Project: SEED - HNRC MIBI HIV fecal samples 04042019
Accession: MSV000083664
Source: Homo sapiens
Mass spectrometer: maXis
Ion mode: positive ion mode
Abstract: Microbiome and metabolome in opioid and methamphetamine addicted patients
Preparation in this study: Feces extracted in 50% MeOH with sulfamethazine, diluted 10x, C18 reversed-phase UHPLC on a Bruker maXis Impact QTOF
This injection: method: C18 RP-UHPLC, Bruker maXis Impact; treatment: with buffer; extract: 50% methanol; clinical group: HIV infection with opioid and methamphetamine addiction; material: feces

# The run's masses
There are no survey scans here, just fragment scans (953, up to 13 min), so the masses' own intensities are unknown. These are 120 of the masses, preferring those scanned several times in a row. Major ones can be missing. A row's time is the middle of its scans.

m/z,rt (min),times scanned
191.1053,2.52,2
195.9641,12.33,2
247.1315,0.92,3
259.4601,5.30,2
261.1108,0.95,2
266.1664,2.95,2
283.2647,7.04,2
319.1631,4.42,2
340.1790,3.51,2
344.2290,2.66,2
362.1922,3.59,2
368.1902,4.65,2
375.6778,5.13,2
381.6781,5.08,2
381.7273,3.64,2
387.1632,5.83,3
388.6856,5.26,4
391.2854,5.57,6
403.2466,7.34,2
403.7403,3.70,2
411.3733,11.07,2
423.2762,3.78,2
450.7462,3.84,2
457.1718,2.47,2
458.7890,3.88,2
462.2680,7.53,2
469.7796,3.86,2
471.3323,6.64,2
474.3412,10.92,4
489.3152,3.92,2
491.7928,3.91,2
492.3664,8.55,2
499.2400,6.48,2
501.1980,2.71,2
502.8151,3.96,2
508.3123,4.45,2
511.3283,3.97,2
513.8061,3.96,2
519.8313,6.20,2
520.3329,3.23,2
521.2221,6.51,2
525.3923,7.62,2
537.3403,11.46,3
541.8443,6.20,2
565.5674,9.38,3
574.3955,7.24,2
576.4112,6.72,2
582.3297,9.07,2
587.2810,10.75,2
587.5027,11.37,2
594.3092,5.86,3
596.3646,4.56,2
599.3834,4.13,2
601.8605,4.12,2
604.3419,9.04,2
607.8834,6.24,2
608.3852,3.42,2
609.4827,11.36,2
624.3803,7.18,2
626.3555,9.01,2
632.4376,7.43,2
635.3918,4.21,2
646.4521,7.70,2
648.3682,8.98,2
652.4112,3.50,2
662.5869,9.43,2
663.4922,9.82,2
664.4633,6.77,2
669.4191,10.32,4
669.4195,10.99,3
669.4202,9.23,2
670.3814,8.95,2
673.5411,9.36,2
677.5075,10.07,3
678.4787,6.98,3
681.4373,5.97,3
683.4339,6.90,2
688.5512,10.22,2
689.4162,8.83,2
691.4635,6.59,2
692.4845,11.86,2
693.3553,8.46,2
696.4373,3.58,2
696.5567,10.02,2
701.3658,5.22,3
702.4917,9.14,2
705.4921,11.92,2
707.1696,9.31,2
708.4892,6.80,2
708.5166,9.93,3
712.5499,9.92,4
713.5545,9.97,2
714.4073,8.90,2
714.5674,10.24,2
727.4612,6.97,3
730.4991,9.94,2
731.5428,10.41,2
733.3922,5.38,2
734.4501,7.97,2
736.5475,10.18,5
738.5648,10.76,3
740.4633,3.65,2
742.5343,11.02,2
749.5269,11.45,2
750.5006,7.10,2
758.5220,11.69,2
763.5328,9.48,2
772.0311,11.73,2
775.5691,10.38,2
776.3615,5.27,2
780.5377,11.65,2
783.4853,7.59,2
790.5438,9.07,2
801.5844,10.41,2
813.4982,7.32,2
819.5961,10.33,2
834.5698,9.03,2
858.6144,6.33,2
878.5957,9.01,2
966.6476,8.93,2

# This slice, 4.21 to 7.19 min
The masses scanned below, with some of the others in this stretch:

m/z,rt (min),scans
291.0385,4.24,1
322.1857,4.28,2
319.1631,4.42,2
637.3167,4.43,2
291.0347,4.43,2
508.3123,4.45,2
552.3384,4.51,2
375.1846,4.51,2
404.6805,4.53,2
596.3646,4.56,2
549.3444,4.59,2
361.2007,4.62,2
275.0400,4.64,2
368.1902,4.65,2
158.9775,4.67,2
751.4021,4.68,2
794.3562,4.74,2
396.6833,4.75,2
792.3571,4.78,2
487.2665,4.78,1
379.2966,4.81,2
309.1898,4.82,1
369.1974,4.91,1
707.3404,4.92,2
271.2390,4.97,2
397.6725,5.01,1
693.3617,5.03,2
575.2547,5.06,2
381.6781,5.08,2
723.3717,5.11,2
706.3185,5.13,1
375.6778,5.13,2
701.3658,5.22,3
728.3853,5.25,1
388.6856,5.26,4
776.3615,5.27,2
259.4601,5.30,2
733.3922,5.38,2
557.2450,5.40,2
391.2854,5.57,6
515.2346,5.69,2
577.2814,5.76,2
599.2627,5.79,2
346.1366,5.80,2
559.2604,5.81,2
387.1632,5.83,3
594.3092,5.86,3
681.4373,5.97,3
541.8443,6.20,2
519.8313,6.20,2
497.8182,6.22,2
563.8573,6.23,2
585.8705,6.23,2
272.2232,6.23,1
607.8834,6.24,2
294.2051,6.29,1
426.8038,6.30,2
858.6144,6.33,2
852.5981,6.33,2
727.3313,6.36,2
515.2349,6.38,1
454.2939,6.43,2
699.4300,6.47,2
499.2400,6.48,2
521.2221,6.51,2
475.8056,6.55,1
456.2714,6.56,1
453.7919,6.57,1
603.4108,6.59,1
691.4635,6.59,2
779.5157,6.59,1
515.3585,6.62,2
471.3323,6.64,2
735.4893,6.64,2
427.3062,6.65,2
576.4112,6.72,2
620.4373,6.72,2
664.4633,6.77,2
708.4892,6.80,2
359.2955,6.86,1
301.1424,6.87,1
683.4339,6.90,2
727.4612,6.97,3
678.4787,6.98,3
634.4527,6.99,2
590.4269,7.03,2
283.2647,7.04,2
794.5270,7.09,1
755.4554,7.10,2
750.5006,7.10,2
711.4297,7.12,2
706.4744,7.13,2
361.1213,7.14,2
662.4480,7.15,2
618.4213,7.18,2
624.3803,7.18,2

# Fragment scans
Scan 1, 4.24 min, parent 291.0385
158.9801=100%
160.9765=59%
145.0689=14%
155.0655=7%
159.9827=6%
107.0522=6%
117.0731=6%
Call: Reads as calcium adduct ion (CaC7H13N3O7+).

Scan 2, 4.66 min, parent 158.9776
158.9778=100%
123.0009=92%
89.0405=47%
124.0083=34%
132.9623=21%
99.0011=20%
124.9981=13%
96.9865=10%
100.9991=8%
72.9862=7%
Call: Best ion formula, uncertain: C7H5Cl2+.
Annotated peaks: 99.0011: C5H4Cl+ loss of C2HCl | 123.0009: C7H4Cl+ loss of HCl | 124.0083: C7H5Cl+• | 132.9623: C5H3Cl2+ loss of C2H2 | 158.9778: C7H5Cl2+ precursor
Ranked candidates for C7H6Cl2O [M+H-H2O]+: 0.22 2,4-Dichlorobenzyl alcohol, OCc1ccc(Cl)cc1Cl | 0.04 (2,6-dichlorophenyl)methanol, OCc1c(Cl)cccc1Cl | 0.74 something else

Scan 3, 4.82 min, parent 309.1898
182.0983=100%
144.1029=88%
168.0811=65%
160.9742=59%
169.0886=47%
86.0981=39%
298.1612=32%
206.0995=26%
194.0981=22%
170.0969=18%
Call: Unassigned.

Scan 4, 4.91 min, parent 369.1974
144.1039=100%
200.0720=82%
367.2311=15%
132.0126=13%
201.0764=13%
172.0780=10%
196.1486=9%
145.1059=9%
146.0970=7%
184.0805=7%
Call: Small ions: 146.0970 C10H12N+, 144.1039 C7H14NO2+.

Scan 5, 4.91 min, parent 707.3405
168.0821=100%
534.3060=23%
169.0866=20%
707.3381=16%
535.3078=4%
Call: Ranked ion formulas (unconfirmed): C35H51N2O13+ 0.10.

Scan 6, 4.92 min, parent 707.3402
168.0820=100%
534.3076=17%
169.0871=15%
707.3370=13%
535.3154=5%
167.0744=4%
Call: Ranked ion formulas (unconfirmed): C35H51N2O13+ 0.35.

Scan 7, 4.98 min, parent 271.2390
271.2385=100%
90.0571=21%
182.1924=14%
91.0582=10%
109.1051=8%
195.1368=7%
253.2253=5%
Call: Best ion formula, uncertain: C15H31N2O2+. This scan alone may not settle the call.

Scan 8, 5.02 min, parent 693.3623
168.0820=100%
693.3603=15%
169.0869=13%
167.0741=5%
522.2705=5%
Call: Ranked ion formulas (unconfirmed): C35H53N2O12+ 0.11.

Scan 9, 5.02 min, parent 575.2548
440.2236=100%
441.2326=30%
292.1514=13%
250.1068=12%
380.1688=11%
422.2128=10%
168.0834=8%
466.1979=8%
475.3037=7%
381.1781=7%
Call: Tentatively CC(C)c1c(C(=O)Nc2ccccc2)c(-c2ccccc2)c(-c2ccc(F)cc2)n1CCC(O)CC(O)CC(=O)OO or a related isomer (C33H35FN2O6, [M+H]+). This scan alone may not settle the call.
Annotated peaks: 168.0834: C9H11FNO+ | 292.1514: C20H19FN+ | 381.1781: C26H22FN2+ loss of C7H14O6 | 440.2236: C29H30NO3+ loss of C4H6FNO3

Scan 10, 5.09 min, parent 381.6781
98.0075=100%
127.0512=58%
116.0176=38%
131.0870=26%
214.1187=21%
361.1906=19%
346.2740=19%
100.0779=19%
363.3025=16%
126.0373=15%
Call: Small ions: 131.0870 C10H11+, 127.0512 C5H7N2O2+.

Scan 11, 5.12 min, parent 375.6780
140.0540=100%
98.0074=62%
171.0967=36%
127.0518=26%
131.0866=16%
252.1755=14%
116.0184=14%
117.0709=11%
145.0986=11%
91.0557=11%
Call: Small ions: 145.0986 C6H13N2O2+, 131.0866 C10H11+, 117.0709 C9H9+, 91.0557 C7H7+.

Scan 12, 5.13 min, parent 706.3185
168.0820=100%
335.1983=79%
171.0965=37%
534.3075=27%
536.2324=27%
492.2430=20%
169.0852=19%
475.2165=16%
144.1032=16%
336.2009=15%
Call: Likely formula C36H47N7O4S2 ([M+H]+, ion C36H48N7O4S2+). This scan alone may not settle the call.
Annotated peaks: 144.1032: C7H14NO2+ | 171.0965: C8H15N2S+ | 335.1983: C18H27N2O4+
Ranked candidates for C36H47N7O4S2 [M+H]+: 0.36 CC(C)c1nc(CN(C)C(=O)NC(CCN)C(=O)NC(CCC(Cc2ccccc2)NC(=O)OCc2cncs2)Cc2ccccc2)cs1 | 0.64 something else

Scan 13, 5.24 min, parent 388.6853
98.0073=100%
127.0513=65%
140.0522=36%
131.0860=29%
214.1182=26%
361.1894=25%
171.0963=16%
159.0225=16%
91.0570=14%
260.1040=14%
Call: Small ions: 131.0860 C10H11+, 127.0513 C5H7N2O2+.

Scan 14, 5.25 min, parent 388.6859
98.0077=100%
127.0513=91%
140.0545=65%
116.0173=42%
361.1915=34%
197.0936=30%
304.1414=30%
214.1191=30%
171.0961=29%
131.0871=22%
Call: Small ions: 131.0871 C10H11+, 127.0513 C5H7N2O2+.

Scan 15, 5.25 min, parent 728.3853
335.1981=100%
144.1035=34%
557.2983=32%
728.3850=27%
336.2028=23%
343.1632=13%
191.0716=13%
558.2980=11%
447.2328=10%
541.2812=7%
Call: Small ions: 144.1035 C7H14NO2+.

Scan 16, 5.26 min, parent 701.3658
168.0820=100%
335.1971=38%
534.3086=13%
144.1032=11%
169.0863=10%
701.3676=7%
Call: Small ions: 144.1032 C7H14NO2+.

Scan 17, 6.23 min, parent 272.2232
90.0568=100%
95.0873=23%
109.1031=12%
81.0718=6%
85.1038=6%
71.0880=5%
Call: Best ion formula, uncertain: C15H30NO3+. Another ion of the same compound would help confirm this. Some main peaks are unassigned, so the spectrum may be mixed.

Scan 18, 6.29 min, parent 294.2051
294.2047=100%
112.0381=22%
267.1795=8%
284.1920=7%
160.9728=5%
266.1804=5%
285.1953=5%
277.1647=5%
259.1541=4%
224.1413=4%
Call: Likely N-Dodecanoyl-N-methylglycine, CCCCCCCCCCCC(=O)N(C)CC(=O)O or a close isomer (C15H29NO3, [M+Na]+).

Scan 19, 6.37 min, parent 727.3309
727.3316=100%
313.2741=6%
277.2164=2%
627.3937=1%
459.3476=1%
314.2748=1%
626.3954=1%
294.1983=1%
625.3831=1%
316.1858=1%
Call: Not annotated.

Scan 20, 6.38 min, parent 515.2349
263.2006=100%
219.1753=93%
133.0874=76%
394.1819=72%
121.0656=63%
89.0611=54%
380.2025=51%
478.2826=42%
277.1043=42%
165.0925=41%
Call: Small ions: 133.0874 C6H13O3+, 89.0611 C4H9O2+. Commonly read as 133.0874 (polyethylene glycol unit), 89.0611 (polyethylene glycol unit), though other structures fit.

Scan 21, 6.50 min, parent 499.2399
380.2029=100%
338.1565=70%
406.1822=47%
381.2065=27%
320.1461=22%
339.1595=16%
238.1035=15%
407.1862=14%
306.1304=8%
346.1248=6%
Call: Likely CC(C)c1c(C(=O)Nc2ccccc2)c(-c2ccccc2)c(-c2ccc(F)cc2)n1CCCCC(=O)O (C31H31FN2O3, [M+H]+).
Annotated peaks: 238.1035: C16H13FN+ | 346.1248: C22H17FNO2+ loss of C9H15NO | 380.2029: C27H26NO+ loss of C4H6FNO2 | 406.1822: C28H24NO2+ loss of C3H8FNO
Ranked candidates for C31H31FN2O3 [M+H]+: 0.74 CC(C)c1c(C(=O)Nc2ccccc2)c(-c2ccccc2)c(-c2ccc(F)cc2)n1CCCCC(=O)O | 0.26 something else

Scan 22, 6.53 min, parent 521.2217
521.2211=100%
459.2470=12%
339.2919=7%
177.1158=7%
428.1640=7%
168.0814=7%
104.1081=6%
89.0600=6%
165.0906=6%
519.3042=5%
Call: Elutes with scan 21, and together they fit one molecule, C31H31FN2O3, as [M+H]+ there and [M+Na]+ here. Without that clue: Small ions: 104.1081 C5H14NO+, 89.0600 C4H9O2+. Commonly read as 104.1081 (choline), 89.0600 (polyethylene glycol unit), though other structures fit.

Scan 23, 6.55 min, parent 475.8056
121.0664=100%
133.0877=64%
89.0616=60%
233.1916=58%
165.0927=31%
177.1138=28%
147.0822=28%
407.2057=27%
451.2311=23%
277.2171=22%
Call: Small ions: 133.0877 C6H13O3+, 121.0664 C8H9O+. Commonly read as 133.0877 (polyethylene glycol unit), though other structures fit.

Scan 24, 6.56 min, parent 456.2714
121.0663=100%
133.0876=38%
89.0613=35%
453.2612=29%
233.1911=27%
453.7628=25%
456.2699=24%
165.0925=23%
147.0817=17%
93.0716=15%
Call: Small ions: 133.0876 C6H13O3+, 121.0663 C8H9O+. Commonly read as 133.0876 (polyethylene glycol unit), though other structures fit.

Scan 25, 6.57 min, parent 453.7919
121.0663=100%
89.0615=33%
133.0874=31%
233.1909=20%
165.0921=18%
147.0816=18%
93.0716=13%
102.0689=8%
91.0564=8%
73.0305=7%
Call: Small ions: 133.0874 C6H13O3+, 121.0663 C8H9O+. Commonly read as 133.0874 (polyethylene glycol unit), though other structures fit.

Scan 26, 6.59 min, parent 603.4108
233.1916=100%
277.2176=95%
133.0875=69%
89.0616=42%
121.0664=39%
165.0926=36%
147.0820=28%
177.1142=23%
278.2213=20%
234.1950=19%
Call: Tentatively Igepal CA, CC(C)(C)CC(C)(C)c1ccc(OCCOCCOCCOCCOCCOCCOCCOCCOCCO)cc1 (C32H58O10, [M+H]+). Likely class: Benzene and substituted derivatives.
Annotated peaks: 121.0664: C8H9O+ | 133.0875: C6H13O3+ | 147.0820: C10H11O+ | 165.0926: C10H13O2+ | 177.1142: C8H17O4+ | 233.1916: C16H25O+ | 277.2176: C18H29O2+
Ranked candidates for C32H58O10 [M+H]+: 0.55 Igepal CA, CC(C)(C)CC(C)(C)c1ccc(OCCOCCOCCOCCOCCOCCOCCOCCOCCO)cc1 | 0.45 something else

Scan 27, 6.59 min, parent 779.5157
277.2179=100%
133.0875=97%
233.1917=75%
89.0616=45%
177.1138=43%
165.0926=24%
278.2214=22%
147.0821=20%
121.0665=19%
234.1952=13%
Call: Best ion formula, uncertain: C40H75O14+.
Annotated peaks: 121.0665: C8H9O+ | 133.0875: C6H13O3+ | 147.0821: C10H11O+ | 165.0926: C10H13O2+ | 177.1138: C8H17O4+ | 233.1917: C16H25O+ | 277.2179: C18H29O2+

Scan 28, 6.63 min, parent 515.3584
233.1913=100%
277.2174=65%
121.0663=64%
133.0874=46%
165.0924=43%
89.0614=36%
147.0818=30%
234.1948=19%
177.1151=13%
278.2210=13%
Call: Tentatively CC(C)(C)CC(C)(C)c1ccc(OCCOCCOCCOCCOCCOCCOCCO)cc1 (C28H50O8, [M+H]+). Likely class: Benzene and substituted derivatives.
Annotated peaks: 121.0663: C8H9O+ | 147.0818: C10H11O+ | 165.0924: C10H13O2+ | 233.1913: C16H25O+ | 277.2174: C18H29O2+
Ranked candidates for C28H50O8 [M+H]+: 0.65 CC(C)(C)CC(C)(C)c1ccc(OCCOCCOCCOCCOCCOCCOCCO)cc1 | 0.03 CCCCCCCCc1ccc(OCCOCCOCCOCCOCCOCCOCCO)cc1 | 0.32 something else

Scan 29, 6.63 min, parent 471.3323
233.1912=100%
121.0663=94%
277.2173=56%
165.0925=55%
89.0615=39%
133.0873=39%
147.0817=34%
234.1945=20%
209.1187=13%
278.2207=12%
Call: Tentatively CC(C)(C)CC(C)(C)c1ccc(OCCOCCOCCOCCOCCOCCO)cc1 (C26H46O7, [M+H]+). Likely class: Benzene and substituted derivatives.
Annotated peaks: 121.0663: C8H9O+ | 147.0817: C10H11O+ | 165.0925: C10H13O2+ | 209.1187: C12H17O3+ | 233.1912: C16H25O+ | 277.2173: C18H29O2+ loss of C8H18O5
Ranked candidates for C26H46O7 [M+H]+: 0.64 CC(C)(C)CC(C)(C)c1ccc(OCCOCCOCCOCCOCCOCCO)cc1 | 0.36 something else

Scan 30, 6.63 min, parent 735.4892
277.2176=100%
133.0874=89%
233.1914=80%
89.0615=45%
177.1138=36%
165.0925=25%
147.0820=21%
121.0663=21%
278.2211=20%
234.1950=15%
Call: Tentatively CCCCCCCCc1ccc(OCCOCCOCCOCCOCCOCCOCCOCCOCCOCCOCCOCCO)cc1 or a related isomer (C38H70O13, [M+H]+).
Annotated peaks: 121.0663: C8H9O+ | 133.0874: C6H13O3+ | 147.0820: C10H11O+ | 165.0925: C10H13O2+ | 177.1138: C8H17O4+ | 233.1914: C16H25O+ | 277.2176: C18H29O2+

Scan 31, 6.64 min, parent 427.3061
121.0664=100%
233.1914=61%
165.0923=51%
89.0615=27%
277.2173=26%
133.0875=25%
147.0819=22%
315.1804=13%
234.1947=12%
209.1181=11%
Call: Likely CC(C)(C)CC(C)(C)c1ccc(OCCOCCOCCOCCOCCO)cc1 (C24H42O6, [M+H]+). Likely class: Benzene and substituted derivatives.
Annotated peaks: 121.0664: C8H9O+ | 147.0819: C10H11O+ | 165.0923: C10H13O2+ | 209.1181: C12H17O3+ | 233.1914: C16H25O+ from *CCOc1ccc(C(C)(C)CC(C)(C)C)cc1 | 277.2173: C18H29O2+ from *CCOCCOc1ccc(C(C)(C)CC(C)(C)C)cc1
Ranked candidates for C24H42O6 [M+H]+: 0.72 CC(C)(C)CC(C)(C)c1ccc(OCCOCCOCCOCCOCCO)cc1 | 0.03 CCCCCC(C)(C)c1ccc(OCCOCCOCCOCCOCCO)cc1 | 0.25 something else

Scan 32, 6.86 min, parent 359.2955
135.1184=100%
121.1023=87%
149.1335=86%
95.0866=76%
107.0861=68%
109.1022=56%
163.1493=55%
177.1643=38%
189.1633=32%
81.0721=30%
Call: Tentatively Lithocholic acid, CC(CCC(=O)O)C1CCC2C3CCC4CC(O)CCC4(C)C3CCC12C (C24H40O3, [M+H-H2O]+).
Annotated peaks: 95.0866: C7H11+ | 107.0861: C8H11+ | 109.1022: C8H13+ | 121.1023: C9H13+ | 135.1184: C10H15+ | 149.1335: C11H17+ | 163.1493: C12H19+ loss of C12H20O2 | 177.1643: C13H21+ loss of C11H18O2
Ranked candidates for C24H40O3 [M+H-H2O]+: 0.59 Lithocholic acid, CC(CCC(=O)O)C1CCC2C3CCC4CC(O)CCC4(C)C3CCC12C | 0.04 CC(CCC(=O)O)C1CCC2C3CCC4CCCC(O)C4(C)C3CCC12C | 0.03 7alpha-Hydroxy-5beta-cholan-24-oic Acid, CC(CCC(=O)O)C1CCC2C3C(O)CC4CCCCC4(C)C3CCC12C | 0.34 something else

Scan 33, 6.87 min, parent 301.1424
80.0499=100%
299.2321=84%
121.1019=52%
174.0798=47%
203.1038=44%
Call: Best ion formula, uncertain: C18H21O4+. May be an in-source fragment. Some main peaks are unassigned, so the spectrum may be mixed.

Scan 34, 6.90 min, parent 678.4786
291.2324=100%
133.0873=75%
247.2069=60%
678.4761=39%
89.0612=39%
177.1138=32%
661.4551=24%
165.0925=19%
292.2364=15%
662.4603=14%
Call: Best ion formula, uncertain: C35H68NO11+.
Annotated peaks: 89.0612: C4H9O2+ | 133.0873: C6H13O3+ | 165.0925: C10H13O2+ | 177.1138: C8H17O4+ | 247.2069: C17H27O+ | 661.4551: C35H65O11+ loss of NH3 | 678.4761: C35H68NO11+ precursor

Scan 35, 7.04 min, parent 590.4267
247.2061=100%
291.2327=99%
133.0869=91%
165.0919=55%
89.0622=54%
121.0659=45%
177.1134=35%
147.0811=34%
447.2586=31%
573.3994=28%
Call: Ion formula C31H60NO9+; adduct and structure open. Likely class: Phenol ethers. This scan alone may not settle the call.
Annotated peaks: 121.0659: C8H9O+ | 147.0811: C10H11O+ | 165.0919: C10H13O2+ | 291.2327: C19H31O2+

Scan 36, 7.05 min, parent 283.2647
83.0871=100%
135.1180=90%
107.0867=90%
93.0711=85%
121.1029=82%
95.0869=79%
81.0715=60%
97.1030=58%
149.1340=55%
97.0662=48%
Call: Ion formula C18H35O2+; adduct and structure open. This scan alone may not settle the call.
Annotated peaks: 81.0715: C6H9+ | 83.0871: C6H11+ | 93.0711: C7H9+ | 95.0869: C7H11+ loss of C11H24O2 | 97.0662: C6H9O+ loss of C12H26O | 107.0867: C8H11+ | 121.1029: C9H13+ | 135.1180: C10H15+ | 149.1340: C11H17+

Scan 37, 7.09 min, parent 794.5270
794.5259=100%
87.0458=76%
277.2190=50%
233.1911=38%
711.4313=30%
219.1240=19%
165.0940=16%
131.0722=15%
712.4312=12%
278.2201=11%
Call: Small ions: 131.0722 C6H11O3+.

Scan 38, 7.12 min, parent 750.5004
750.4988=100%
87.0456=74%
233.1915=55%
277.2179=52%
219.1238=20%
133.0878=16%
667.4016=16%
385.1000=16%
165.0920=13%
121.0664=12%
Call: Small ions: 133.0878 C6H13O3+, 121.0664 C8H9O+. Commonly read as 133.0878 (polyethylene glycol unit), though other structures fit.

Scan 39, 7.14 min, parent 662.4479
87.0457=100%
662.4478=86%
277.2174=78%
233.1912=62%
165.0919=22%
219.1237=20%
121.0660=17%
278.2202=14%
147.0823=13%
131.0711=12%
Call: Small ions: 121.0660 C8H9O+.

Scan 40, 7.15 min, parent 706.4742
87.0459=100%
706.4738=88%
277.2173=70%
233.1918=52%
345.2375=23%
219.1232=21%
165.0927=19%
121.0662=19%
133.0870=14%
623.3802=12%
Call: Small ions: 133.0870 C6H13O3+, 121.0662 C8H9O+.

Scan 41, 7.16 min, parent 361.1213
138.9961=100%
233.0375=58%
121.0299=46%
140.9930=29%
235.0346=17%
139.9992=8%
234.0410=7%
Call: Likely Fenofibrate, CC(C)OC(=O)C(C)(C)Oc1ccc(C(=O)c2ccc(Cl)cc2)cc1 (C20H21ClO4, [M+H]+). Likely class: Benzene and substituted derivatives.
Annotated peaks: 121.0299: C7H5O2+ | 138.9961: C7H4ClO+ from *C(=O)c1ccc(Cl)cc1 | 233.0375: C13H10ClO2+ from *Oc1ccc(C(=O)c2ccc(Cl)cc2)cc1
Ranked candidates for C20H21ClO4 [M+H]+: 0.86 Fenofibrate, CC(C)OC(=O)C(C)(C)Oc1ccc(C(=O)c2ccc(Cl)cc2)cc1 | 0.06 propyl 2-[4-(4-chlorobenzoyl)phenoxy]-2-methylpropanoate, CCCOC(=O)C(C)(C)Oc1ccc(C(=O)c2ccc(Cl)cc2)cc1 | 0.08 something else

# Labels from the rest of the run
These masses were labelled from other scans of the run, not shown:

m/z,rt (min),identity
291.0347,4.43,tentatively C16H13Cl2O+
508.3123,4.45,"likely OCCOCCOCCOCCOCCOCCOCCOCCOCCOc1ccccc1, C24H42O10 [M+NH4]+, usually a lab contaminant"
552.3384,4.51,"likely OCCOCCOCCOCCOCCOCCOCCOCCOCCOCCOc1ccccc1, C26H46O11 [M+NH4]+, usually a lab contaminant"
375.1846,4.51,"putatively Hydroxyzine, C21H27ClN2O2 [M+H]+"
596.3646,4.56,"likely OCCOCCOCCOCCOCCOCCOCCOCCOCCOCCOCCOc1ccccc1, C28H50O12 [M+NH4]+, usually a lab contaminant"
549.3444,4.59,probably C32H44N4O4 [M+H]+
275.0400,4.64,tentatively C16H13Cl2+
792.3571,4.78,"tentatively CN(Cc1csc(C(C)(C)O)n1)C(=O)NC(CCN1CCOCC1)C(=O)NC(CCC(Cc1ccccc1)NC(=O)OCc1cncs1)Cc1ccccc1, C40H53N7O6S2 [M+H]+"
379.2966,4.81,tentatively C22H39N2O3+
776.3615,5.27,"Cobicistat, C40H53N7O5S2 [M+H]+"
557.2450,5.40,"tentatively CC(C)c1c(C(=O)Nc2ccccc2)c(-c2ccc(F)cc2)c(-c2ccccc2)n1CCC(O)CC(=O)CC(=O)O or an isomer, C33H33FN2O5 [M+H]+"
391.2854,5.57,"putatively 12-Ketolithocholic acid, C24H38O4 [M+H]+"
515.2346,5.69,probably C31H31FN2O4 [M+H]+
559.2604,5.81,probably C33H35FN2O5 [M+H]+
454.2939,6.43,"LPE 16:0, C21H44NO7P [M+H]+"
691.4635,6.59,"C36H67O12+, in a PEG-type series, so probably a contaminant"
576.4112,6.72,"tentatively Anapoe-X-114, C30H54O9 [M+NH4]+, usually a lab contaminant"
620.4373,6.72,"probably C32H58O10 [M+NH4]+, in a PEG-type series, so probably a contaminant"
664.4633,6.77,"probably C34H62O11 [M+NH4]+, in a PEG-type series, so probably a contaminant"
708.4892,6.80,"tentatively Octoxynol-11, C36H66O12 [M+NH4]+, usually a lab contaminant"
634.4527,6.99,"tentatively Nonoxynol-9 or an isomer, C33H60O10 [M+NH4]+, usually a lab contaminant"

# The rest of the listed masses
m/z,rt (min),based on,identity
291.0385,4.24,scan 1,probably a calcium adduct ion
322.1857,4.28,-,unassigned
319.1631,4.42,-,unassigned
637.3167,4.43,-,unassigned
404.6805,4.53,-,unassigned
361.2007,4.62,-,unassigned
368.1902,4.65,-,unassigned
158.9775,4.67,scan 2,tentatively C7H5Cl2+
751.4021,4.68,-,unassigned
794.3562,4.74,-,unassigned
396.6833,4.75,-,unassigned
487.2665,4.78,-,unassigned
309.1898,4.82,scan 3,unassigned
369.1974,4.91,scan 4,unassigned
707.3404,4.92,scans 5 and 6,unassigned
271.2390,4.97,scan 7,tentatively C15H31N2O2+
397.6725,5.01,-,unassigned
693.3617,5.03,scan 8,unassigned
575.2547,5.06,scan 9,"tentatively CC(C)c1c(C(=O)Nc2ccccc2)c(-c2ccccc2)c(-c2ccc(F)cc2)n1CCC(O)CC(O)CC(=O)OO or an isomer, C33H35FN2O6 [M+H]+"
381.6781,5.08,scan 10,unassigned
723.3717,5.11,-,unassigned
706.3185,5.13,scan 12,probably C36H47N7O4S2 [M+H]+
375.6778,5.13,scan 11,unassigned
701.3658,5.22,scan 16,unassigned
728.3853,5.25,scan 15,unassigned
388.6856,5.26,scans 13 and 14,unassigned
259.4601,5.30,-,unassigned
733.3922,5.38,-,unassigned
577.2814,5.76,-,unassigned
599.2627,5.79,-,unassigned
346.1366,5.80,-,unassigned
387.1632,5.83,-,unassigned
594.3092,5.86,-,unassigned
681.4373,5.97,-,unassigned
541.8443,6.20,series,"likely an ethoxylated polymer, one of a series 44.026 Da apart in neutral mass"
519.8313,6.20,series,"likely an ethoxylated polymer, one of a series 44.026 Da apart in neutral mass"
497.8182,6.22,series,"likely an ethoxylated polymer, one of a series 44.026 Da apart in neutral mass"
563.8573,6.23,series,"likely an ethoxylated polymer, one of a series 44.026 Da apart in neutral mass"
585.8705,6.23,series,"likely an ethoxylated polymer, one of a series 44.026 Da apart in neutral mass"
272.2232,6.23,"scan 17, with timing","probably [M+H]+ of the molecule that gives 294.2051 (likely N-Dodecanoyl-N-methylglycine or an isomer), usually a lab contaminant"
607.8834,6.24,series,"likely an ethoxylated polymer, one of a series 44.026 Da apart in neutral mass"
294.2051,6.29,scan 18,"likely N-Dodecanoyl-N-methylglycine or an isomer, C15H29NO3 [M+Na]+, usually a lab contaminant"
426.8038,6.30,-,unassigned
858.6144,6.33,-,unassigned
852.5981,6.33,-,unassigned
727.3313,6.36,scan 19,unassigned
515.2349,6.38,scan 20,unassigned
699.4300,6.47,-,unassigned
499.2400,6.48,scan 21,"likely CC(C)c1c(C(=O)Nc2ccccc2)c(-c2ccccc2)c(-c2ccc(F)cc2)n1CCCCC(=O)O, C31H31FN2O3 [M+H]+"
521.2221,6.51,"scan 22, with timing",probably [M+Na]+ of the molecule that gives 499.2400 (C31H31FN2O3)
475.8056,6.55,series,"likely an ethoxylated polymer, one of a series 44.026 Da apart in neutral mass"
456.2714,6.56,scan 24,unassigned
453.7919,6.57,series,"likely an ethoxylated polymer, one of a series 44.026 Da apart in neutral mass"
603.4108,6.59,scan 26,"tentatively Igepal CA, C32H58O10 [M+H]+, usually a lab contaminant"
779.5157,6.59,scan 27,"tentatively C40H75O14+, in a PEG-type series, so probably a contaminant"
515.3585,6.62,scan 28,"tentatively CC(C)(C)CC(C)(C)c1ccc(OCCOCCOCCOCCOCCOCCOCCO)cc1, C28H50O8 [M+H]+, usually a lab contaminant"
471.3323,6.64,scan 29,"tentatively CC(C)(C)CC(C)(C)c1ccc(OCCOCCOCCOCCOCCOCCO)cc1, C26H46O7 [M+H]+, usually a lab contaminant"
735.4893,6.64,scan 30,"tentatively CCCCCCCCc1ccc(OCCOCCOCCOCCOCCOCCOCCOCCOCCOCCOCCOCCO)cc1 or an isomer, C38H70O13 [M+H]+, usually a lab contaminant"
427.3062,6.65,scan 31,"likely CC(C)(C)CC(C)(C)c1ccc(OCCOCCOCCOCCOCCO)cc1, C24H42O6 [M+H]+, usually a lab contaminant"
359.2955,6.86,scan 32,"tentatively Lithocholic acid, C24H40O3 [M+H-H2O]+"
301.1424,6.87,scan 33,tentatively C18H21O4+ (the spectrum may be mixed)
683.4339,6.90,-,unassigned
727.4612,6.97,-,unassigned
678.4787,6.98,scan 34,tentatively C35H68NO11+
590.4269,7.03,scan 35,probably C31H60NO9+
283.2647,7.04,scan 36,probably C18H35O2+
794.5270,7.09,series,"likely an ethoxylated polymer, one of a series 44.026 Da apart in neutral mass"
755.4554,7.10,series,"likely an ethoxylated polymer, one of a series 44.026 Da apart in neutral mass"
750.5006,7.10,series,"likely an ethoxylated polymer, one of a series 44.026 Da apart in neutral mass"
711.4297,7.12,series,"likely an ethoxylated polymer, one of a series 44.026 Da apart in neutral mass"
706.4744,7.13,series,"likely an ethoxylated polymer, one of a series 44.026 Da apart in neutral mass"
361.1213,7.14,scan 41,"likely Fenofibrate, C20H21ClO4 [M+H]+"
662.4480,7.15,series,"likely an ethoxylated polymer, one of a series 44.026 Da apart in neutral mass"
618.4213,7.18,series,"likely an ethoxylated polymer, one of a series 44.026 Da apart in neutral mass"
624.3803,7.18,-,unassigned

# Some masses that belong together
- At 6.29 min, 2 masses probably come from one molecule, likely N-Dodecanoyl-N-methylglycine or an isomer (C15H29NO3), usually a lab contaminant: 294.2051 [M+Na]+ and 272.2232 [M+H]+.
- At 6.48 min, 2 masses probably come from one molecule, likely CC(C)c1c(C(=O)Nc2ccccc2)c(-c2ccccc2)c(-c2ccc(F)cc2)n1CCCCC(=O)O (C31H31FN2O3): 499.2400 [M+H]+ and 521.2221 [M+Na]+.